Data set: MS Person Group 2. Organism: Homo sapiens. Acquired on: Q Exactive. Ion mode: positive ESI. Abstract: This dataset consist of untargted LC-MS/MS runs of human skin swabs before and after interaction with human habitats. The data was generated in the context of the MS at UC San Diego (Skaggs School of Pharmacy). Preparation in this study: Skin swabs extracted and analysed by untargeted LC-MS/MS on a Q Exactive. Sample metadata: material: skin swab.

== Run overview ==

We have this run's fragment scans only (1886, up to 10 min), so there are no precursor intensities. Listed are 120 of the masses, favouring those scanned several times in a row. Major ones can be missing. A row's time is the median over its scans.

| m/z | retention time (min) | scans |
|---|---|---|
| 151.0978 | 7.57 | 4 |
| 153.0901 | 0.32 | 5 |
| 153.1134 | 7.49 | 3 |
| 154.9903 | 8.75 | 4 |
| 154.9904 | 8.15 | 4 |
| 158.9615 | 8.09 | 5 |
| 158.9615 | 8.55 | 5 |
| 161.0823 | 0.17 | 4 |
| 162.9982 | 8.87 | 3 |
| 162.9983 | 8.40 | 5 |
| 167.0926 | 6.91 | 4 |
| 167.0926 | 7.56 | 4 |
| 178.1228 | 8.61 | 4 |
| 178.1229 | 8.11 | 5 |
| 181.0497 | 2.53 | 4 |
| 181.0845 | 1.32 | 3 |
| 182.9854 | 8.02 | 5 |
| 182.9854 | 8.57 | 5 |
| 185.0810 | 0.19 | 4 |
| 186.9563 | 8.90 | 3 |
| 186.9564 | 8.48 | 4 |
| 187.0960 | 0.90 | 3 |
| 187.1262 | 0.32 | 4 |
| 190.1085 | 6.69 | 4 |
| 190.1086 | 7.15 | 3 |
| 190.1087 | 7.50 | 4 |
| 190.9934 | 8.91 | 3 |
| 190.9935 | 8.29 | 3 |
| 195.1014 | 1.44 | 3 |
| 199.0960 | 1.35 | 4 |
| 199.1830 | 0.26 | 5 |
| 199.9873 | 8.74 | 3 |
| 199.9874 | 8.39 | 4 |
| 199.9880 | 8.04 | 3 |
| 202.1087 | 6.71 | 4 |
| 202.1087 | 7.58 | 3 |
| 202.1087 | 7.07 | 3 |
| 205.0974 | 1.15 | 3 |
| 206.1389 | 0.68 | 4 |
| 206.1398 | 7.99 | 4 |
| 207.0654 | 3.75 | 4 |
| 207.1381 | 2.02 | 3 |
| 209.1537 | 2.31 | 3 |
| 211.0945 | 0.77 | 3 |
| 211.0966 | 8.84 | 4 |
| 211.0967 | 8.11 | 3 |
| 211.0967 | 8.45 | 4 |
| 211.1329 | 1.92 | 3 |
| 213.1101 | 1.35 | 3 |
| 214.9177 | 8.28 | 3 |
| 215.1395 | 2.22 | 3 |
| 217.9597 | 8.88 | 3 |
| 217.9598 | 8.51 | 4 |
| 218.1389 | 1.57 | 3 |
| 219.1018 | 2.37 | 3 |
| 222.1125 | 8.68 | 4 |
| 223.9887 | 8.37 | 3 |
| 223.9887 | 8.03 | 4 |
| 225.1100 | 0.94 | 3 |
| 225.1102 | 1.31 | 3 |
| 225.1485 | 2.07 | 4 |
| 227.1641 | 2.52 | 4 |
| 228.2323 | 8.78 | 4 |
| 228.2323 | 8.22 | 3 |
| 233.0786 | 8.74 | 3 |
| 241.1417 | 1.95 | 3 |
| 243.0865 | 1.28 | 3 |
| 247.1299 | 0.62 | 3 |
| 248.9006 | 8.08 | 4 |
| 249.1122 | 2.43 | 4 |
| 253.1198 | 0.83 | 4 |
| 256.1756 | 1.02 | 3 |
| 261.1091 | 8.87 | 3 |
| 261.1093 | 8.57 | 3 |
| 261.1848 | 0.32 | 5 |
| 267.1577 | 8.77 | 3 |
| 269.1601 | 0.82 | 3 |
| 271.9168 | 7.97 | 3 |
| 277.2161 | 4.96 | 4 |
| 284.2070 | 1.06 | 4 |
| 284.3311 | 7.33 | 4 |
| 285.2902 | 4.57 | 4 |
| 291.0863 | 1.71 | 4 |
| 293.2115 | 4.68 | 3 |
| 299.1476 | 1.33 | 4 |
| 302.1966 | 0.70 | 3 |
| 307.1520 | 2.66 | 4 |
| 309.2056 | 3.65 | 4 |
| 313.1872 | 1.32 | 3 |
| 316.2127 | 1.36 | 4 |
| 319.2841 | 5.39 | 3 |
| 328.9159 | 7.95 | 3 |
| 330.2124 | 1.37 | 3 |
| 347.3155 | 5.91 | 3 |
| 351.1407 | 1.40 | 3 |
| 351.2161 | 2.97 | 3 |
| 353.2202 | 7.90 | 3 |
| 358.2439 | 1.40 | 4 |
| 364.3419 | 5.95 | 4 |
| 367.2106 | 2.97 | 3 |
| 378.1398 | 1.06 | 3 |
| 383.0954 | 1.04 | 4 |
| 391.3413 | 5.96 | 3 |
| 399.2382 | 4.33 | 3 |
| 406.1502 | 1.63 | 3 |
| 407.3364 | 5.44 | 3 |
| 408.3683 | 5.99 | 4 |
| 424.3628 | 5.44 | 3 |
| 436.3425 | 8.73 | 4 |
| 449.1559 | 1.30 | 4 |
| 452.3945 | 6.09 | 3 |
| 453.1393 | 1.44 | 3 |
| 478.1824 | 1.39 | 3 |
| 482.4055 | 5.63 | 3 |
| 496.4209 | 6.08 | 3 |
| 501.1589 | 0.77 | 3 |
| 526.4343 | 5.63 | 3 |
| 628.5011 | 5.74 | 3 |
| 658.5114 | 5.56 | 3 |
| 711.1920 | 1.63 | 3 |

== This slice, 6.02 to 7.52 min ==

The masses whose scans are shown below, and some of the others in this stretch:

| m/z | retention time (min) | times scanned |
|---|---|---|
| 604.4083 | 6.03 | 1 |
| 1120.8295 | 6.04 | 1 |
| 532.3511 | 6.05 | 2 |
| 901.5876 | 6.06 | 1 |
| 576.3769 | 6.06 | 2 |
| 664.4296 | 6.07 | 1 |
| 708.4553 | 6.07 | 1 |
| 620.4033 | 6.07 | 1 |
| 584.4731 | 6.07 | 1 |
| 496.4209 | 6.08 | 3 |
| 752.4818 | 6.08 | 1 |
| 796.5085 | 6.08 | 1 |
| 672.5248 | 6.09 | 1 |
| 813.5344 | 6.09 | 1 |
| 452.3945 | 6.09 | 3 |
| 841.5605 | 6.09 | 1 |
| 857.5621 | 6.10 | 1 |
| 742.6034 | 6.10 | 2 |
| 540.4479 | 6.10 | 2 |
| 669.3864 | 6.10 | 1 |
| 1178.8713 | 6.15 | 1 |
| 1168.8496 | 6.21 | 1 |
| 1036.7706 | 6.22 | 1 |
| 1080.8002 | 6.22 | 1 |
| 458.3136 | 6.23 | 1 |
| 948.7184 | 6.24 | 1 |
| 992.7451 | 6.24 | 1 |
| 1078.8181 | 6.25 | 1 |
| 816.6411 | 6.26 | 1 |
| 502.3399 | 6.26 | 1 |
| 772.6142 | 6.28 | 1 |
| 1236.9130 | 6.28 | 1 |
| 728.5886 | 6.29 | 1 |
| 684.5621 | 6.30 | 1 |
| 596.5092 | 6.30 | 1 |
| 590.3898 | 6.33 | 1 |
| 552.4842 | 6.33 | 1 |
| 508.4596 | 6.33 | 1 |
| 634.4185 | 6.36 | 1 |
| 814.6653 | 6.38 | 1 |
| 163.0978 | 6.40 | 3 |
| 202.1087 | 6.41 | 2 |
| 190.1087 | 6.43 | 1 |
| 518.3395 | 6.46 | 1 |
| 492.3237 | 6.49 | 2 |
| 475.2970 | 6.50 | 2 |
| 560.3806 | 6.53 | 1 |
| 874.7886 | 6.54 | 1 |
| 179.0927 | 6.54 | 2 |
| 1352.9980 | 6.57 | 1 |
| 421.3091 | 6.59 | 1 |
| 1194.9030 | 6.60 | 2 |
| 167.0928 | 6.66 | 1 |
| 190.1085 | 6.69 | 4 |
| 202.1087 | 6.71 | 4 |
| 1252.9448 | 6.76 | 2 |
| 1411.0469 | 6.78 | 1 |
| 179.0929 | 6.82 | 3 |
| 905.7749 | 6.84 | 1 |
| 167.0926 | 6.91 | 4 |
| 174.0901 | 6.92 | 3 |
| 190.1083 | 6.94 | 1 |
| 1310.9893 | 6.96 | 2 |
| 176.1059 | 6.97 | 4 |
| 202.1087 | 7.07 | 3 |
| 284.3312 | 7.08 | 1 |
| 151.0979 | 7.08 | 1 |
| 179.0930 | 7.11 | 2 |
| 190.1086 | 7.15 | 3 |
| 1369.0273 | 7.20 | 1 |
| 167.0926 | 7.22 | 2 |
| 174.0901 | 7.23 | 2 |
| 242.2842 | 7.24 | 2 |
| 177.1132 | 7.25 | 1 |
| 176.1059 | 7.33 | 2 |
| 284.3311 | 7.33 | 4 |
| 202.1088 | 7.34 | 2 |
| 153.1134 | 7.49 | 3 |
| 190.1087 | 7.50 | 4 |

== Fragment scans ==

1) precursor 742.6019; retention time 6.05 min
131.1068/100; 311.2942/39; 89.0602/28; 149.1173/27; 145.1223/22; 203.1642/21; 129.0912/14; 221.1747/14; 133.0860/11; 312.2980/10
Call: Ion formula probably C39H84NO11+. A better scan would help confirm this. (p = 0.73)

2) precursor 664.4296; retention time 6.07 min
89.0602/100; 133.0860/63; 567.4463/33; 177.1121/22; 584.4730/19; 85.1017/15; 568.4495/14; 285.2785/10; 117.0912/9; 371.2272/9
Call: Losses from the precursor: SO3 to 584.4730. Ion C30H66NO12S+, likely [M+NH4]+ of C30H62O12S; structure open. (p = 0.89). Likely class: Organic sulfuric acids and derivatives.
Candidates for C30H62O12S [M+NH4]+, with the chance of each:
- CCCCCCCCCCCCCCOCCOCCOCCOCCOCCOCCOCCOCCOS(=O)(=O)O: 0.50
- other: 0.50

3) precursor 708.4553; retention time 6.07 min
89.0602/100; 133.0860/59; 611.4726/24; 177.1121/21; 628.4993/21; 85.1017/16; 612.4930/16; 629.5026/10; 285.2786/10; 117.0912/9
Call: Losses from the precursor: SO3 to 628.4993. Ion C32H70NO13S+, likely [M+NH4]+ of C32H66O13S; structure open. (p = 0.87). Likely class: Organic sulfuric acids and derivatives.
Candidates for C32H66O13S [M+NH4]+, with the chance of each:
- CCCCCCCCCCCCCCOCCOCCOCCOCCOCCOCCOCCOCCOCCOS(=O)(=O)O: 0.50
- other: 0.50

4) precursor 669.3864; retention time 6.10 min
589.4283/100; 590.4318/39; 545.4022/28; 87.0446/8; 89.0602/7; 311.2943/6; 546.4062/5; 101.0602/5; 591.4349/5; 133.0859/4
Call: Elutes with scan 2, and together they fit one molecule, C30H62O12S, as [M+NH4]+ there and [M+Na]+ here. Losses from the precursor: SO3 to 589.4283. [M+Na]+ of C30H62O12S; a weak lead is CCCCCCCCCCCCCCOCCOCCOCCOCCOCCOCCOCCOCCOS(=O)(=O)O or something close to it. (p = 0.62)

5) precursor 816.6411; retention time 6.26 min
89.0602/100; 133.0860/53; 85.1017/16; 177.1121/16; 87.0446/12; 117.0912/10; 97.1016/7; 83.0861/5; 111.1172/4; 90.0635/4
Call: Ion C42H90NO13+, likely [M+NH4]+ of C42H86O13; structure open. (p = 0.97) Likely class: Organooxygen compounds.

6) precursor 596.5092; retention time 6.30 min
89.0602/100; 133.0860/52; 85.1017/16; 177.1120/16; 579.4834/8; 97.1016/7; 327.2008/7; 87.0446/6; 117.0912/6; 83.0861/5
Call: Ion C32H70NO8+, likely [M+NH4]+ of C32H66O8; structure open. (p = 0.96). Likely class: Organooxygen compounds.
Candidates for C32H66O8 [M+NH4]+, with the chance of each:
- CCCCCCCCCCCCCCCCCCOCCOCCOCCOCCOCCOCCOCCO: 0.51
- other: 0.49

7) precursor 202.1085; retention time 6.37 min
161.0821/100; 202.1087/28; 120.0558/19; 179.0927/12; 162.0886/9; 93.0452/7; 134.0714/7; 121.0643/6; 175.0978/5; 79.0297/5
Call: The ion is C10H12N5+. (p = 0.99)

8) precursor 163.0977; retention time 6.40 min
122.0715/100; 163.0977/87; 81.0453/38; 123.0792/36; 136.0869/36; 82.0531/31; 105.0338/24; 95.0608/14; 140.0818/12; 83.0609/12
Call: The ion is C8H11N4+. (p = 1.00)

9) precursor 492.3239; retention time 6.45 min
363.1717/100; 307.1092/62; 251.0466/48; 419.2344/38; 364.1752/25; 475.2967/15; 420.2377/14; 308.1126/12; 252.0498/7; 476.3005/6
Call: Losses from the precursor: NH3 to 475.2967. Tentatively bis(2,4-ditert-butylphenyl) hydrogen phosphate, CC(C)(C)c1ccc(OP(=O)(O)Oc2ccc(C(C)(C)C)cc2C(C)(C)C)c(C(C)(C)C)c1 (C28H43O4P, [M+NH4]+). (p = 0.64). Likely class: Organic phosphoric acids and derivatives.
Candidates for C28H43O4P [M+NH4]+, with the chance of each:
- bis(2,4-ditert-butylphenyl) hydrogen phosphate, CC(C)(C)c1ccc(OP(=O)(O)Oc2ccc(C(C)(C)C)cc2C(C)(C)C)c(C(C)(C)C)c1: 0.64
- bis(2,6-ditert-butylphenyl) hydrogen phosphate, CC(C)(C)c1cccc(C(C)(C)C)c1OP(=O)(O)Oc1c(C(C)(C)C)cccc1C(C)(C)C: 0.04
- bis(3,5-ditert-butylphenyl) hydrogen phosphate, CC(C)(C)c1cc(OP(=O)(O)Oc2cc(C(C)(C)C)cc(C(C)(C)C)c2)cc(C(C)(C)C)c1: 0.03
- other: 0.29

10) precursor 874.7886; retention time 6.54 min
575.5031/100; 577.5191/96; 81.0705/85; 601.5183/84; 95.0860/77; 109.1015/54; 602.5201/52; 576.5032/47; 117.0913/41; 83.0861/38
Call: [M+NH4]+ of TG 52:3, C55H100O6 (rule-based lipid annotation).

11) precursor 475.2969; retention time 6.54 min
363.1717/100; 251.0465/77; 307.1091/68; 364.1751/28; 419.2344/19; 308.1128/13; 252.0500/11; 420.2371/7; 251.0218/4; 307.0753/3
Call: Appears at about the same time as scan 9, and together they fit one molecule, C28H43O4P, as [M+NH4]+ there and [M+H]+ here. That would make the ion C28H44O4P+.

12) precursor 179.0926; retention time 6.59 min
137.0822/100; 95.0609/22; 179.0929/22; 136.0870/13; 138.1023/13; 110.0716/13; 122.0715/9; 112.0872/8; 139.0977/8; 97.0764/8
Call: The ion is C8H11N4O+. (p = 0.96)

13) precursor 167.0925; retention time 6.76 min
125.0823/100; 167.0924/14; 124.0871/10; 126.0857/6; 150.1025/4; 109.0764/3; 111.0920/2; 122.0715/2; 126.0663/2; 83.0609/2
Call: The ion is C7H11N4O+. (p = 0.98) Likely class: Organonitrogen compounds.

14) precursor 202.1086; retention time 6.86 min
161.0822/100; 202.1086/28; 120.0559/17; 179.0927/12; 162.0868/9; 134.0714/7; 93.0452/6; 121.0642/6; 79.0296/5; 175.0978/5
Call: The ion is C10H12N5+. (p = 0.99)

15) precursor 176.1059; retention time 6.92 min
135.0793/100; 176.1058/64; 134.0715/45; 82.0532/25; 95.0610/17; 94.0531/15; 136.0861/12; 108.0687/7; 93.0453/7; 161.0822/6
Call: Small ions: 161.0822 C8H9N4+, 134.0715 C7H8N3+.

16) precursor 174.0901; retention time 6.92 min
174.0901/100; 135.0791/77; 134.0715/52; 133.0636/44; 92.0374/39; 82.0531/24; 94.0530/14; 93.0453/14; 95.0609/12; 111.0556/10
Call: Small ions: 134.0715 C7H8N3+.

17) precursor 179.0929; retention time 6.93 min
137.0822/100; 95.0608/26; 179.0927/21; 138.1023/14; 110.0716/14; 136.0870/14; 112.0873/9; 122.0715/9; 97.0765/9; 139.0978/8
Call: Losses from the precursor: C2H2O to 137.0822, HNCO to 136.0870. Ion C8H11N4O+, likely [M+H]+ of C8H10N4O; structure open. (p = 0.84)

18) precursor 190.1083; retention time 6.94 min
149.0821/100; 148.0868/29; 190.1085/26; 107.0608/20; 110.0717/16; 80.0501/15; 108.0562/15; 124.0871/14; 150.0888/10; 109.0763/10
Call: The ion is C9H12N5+. (p = 0.97)

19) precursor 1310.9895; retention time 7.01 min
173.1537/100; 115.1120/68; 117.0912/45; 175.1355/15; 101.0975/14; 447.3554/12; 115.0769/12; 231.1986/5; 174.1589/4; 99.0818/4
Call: Small ions: 173.1537 C10H21O2+, 117.0912 C6H13O2+, 115.1120 C7H15O+.

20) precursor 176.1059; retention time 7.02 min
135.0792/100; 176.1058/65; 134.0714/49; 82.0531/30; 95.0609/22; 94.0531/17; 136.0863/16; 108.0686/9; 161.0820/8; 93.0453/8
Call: Small ions: 161.0820 C8H9N4+, 134.0714 C7H8N3+.

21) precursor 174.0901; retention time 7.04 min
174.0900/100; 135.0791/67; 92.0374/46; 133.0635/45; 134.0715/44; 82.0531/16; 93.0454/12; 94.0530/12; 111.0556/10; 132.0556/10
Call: Small ions: 134.0715 C7H8N3+, 132.0556 C7H6N3+.

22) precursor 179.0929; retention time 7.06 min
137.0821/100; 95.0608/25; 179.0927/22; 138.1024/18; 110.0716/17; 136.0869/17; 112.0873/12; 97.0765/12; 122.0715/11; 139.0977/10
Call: Losses from the precursor: C2H2O to 137.0821, HNCO to 136.0869. Ion C8H11N4O+, likely [M+H]+ of C8H10N4O; structure open. (p = 0.83)

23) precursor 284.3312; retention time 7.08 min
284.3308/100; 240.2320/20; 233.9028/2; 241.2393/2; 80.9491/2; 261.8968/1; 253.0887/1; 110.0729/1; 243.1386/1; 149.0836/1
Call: Reads as inorganic or metal-containing ion. A better scan would help confirm this. (p = 0.78)

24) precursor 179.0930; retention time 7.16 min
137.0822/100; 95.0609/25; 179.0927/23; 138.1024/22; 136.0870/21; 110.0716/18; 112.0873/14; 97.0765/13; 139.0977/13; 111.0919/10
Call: Losses from the precursor: C2H2O to 137.0822, HNCO to 136.0870. Ion C8H11N4O+, likely [M+H]+ of C8H10N4O; structure open. (p = 0.83)

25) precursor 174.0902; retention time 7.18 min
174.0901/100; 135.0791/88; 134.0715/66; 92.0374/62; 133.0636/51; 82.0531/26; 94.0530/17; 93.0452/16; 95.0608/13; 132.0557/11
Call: Small ions: 134.0715 C7H8N3+, 132.0557 C7H6N3+.

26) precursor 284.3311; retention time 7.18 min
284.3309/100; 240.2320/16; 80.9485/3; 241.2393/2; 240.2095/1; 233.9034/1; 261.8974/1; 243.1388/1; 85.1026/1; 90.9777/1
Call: Ion formula probably C19H42N+. A better scan would help confirm this.

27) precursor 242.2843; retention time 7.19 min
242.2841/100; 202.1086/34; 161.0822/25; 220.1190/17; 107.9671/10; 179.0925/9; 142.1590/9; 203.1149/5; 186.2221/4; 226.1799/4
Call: Losses from the precursor: C4H8 to 186.2221. Ion formula probably C16H36N+.

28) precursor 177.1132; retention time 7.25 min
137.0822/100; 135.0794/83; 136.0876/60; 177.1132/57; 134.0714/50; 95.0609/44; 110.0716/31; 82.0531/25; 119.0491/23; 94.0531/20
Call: The ion is C9H13N4+. (p = 0.99)

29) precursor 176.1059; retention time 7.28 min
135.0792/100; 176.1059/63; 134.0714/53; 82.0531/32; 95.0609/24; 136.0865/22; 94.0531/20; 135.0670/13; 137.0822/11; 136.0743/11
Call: Small ions: 137.0822 C6H9N4+, 136.0865 C7H10N3+, 135.0670 C6H7N4+, 134.0714 C7H8N3+.

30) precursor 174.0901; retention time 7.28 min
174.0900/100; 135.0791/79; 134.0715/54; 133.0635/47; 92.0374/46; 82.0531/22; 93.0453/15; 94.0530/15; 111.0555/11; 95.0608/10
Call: Small ions: 134.0715 C7H8N3+.

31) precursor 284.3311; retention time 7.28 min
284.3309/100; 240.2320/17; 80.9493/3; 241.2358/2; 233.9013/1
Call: Ion formula probably C19H42N+. A better scan would help confirm this.

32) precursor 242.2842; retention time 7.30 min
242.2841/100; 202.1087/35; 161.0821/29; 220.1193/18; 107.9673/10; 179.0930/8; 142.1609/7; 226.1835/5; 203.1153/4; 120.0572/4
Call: Ion formula probably C16H36N+.

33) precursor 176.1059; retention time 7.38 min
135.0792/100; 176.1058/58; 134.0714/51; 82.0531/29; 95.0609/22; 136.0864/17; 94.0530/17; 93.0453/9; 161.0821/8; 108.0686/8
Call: Small ions: 161.0821 C8H9N4+, 134.0714 C7H8N3+.

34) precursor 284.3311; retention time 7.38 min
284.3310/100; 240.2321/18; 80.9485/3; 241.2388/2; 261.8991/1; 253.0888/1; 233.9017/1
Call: Ion formula probably C19H42N+. A better scan would help confirm this.

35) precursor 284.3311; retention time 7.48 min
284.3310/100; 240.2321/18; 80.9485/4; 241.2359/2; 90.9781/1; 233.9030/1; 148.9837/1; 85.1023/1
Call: Ion formula probably C19H42N+. A better scan would help confirm this.

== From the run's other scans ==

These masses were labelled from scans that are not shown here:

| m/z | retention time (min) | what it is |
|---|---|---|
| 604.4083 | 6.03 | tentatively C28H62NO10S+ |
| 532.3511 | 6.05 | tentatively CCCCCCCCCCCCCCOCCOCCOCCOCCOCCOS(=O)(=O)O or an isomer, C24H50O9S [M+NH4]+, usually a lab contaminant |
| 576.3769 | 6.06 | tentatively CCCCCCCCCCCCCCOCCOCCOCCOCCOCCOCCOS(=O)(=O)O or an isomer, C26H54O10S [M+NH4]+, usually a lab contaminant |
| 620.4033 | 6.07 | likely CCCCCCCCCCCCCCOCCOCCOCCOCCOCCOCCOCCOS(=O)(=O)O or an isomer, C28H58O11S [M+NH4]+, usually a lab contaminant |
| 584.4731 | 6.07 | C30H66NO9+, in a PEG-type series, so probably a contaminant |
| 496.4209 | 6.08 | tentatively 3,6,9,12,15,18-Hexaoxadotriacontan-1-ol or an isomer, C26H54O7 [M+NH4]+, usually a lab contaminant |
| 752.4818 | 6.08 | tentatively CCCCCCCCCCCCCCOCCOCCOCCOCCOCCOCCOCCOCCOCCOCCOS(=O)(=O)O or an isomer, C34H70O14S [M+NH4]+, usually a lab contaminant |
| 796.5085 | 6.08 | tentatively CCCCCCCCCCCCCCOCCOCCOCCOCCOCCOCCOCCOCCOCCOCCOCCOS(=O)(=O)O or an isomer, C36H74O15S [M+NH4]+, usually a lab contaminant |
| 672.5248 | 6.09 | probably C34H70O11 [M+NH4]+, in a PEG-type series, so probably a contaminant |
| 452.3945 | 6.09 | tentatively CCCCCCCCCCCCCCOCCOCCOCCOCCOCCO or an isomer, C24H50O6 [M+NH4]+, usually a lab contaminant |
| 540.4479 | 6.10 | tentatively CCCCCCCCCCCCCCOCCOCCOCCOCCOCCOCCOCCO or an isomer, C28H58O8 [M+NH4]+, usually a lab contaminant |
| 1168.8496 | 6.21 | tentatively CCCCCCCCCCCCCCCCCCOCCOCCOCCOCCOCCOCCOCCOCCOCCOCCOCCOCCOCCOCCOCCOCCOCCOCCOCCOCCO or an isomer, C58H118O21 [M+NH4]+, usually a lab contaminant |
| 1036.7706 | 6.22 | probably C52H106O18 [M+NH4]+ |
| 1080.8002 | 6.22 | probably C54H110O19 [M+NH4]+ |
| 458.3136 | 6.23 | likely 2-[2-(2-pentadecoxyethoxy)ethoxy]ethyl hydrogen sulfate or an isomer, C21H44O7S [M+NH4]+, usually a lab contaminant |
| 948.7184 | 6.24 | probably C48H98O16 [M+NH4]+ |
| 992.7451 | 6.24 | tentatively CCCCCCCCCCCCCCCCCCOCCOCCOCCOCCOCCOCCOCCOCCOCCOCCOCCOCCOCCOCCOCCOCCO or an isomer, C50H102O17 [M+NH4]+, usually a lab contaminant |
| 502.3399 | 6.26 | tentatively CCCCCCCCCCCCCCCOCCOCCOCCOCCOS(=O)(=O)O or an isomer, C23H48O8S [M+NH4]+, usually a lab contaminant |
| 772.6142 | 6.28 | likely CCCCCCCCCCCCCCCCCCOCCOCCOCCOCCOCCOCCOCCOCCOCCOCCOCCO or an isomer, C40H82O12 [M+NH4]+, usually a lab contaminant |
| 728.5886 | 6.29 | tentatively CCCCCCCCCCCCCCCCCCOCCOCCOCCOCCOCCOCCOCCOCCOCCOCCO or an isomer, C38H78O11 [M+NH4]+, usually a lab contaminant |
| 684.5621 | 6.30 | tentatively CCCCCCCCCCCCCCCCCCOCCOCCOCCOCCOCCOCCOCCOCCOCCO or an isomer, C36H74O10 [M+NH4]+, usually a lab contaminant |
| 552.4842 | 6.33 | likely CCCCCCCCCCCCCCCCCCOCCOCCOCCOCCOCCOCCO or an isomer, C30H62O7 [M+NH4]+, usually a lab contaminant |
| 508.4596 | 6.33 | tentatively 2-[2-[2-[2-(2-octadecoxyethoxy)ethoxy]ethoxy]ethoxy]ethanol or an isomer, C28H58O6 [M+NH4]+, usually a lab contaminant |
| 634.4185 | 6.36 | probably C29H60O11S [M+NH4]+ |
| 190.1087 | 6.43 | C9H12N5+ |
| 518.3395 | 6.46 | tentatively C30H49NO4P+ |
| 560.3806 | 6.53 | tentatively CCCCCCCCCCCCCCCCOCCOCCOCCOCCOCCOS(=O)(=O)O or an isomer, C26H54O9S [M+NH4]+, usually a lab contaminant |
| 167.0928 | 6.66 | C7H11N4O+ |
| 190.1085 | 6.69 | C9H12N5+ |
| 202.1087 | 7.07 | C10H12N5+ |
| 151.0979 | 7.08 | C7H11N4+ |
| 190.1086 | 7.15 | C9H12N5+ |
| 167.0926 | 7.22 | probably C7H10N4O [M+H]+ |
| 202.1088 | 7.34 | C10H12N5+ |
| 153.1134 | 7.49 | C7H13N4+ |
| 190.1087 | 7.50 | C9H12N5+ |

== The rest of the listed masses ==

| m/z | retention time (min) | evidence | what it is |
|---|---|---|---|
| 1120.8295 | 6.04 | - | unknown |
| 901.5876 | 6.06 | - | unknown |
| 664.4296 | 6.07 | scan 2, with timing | probably [M+NH4]+ of the molecule that gives 669.3864 (C30H62O12S), usually a lab contaminant |
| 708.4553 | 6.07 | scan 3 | probably C32H66O13S [M+NH4]+, in a PEG-type series, so probably a contaminant |
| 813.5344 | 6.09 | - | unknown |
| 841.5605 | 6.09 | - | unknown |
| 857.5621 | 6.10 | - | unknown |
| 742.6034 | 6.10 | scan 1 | tentatively C39H84NO11+ |
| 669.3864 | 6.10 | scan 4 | tentatively CCCCCCCCCCCCCCOCCOCCOCCOCCOCCOCCOCCOCCOS(=O)(=O)O or an isomer, C30H62O12S [M+Na]+, usually a lab contaminant |
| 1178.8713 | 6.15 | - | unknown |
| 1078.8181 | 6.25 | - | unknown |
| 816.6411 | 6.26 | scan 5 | probably C42H86O13 [M+NH4]+ |
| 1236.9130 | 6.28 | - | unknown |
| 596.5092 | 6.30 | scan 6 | probably C32H66O8 [M+NH4]+ |
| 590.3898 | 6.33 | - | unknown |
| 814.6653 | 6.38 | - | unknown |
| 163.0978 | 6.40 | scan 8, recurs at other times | C8H11N4+ (perhaps background, or a peak's tail) |
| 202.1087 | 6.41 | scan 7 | C10H12N5+ |
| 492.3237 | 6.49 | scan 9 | tentatively bis(2,4-ditert-butylphenyl) hydrogen phosphate, C28H43O4P [M+NH4]+, usually a lab contaminant |
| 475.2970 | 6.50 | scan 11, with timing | probably [M+H]+ of the molecule that gives 492.3237 (C28H43O4P), usually a lab contaminant |
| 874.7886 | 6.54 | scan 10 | TG 52:3, C55H100O6 [M+NH4]+ |
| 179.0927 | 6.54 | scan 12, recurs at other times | C8H11N4O+ (perhaps background, or a peak's tail) |
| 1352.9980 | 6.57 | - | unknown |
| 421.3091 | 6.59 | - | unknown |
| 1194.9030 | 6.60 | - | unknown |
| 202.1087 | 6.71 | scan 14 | C10H12N5+ |
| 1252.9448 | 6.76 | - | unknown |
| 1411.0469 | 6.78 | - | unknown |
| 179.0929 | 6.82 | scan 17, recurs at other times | probably C8H10N4O [M+H]+ (perhaps background, or a peak's tail) |
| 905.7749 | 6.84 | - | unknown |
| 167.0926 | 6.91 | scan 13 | C7H11N4O+ |
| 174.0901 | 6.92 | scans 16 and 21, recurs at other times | unknown (perhaps background, or a peak's tail) |
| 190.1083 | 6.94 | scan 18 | C9H12N5+ |
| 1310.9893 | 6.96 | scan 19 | unknown |
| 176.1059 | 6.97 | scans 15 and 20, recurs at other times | unknown (perhaps background, or a peak's tail) |
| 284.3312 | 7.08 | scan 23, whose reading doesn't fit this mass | unknown |
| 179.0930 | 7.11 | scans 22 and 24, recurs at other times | probably C8H10N4O [M+H]+ (perhaps background, or a peak's tail) |
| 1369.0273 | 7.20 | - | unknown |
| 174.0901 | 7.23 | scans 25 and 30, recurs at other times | unknown (perhaps background, or a peak's tail) |
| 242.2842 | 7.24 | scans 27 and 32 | tentatively C16H36N+ |
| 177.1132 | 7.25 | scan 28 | C9H13N4+ |
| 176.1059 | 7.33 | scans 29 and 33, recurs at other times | unknown (perhaps background, or a peak's tail) |
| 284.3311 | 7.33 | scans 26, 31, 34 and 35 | tentatively C19H42N+ |

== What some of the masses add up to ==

- At 6.10 min, 2 masses probably come from one molecule, tentatively CCCCCCCCCCCCCCOCCOCCOCCOCCOCCOCCOCCOCCOS(=O)(=O)O or an isomer (C30H62O12S), usually a lab contaminant: 669.3864 [M+Na]+ and 664.4296 [M+NH4]+.
- At 6.49 min, 2 masses probably come from one molecule, tentatively bis(2,4-ditert-butylphenyl) hydrogen phosphate (C28H43O4P), usually a lab contaminant: 492.3237 [M+NH4]+ and 475.2970 [M+H]+.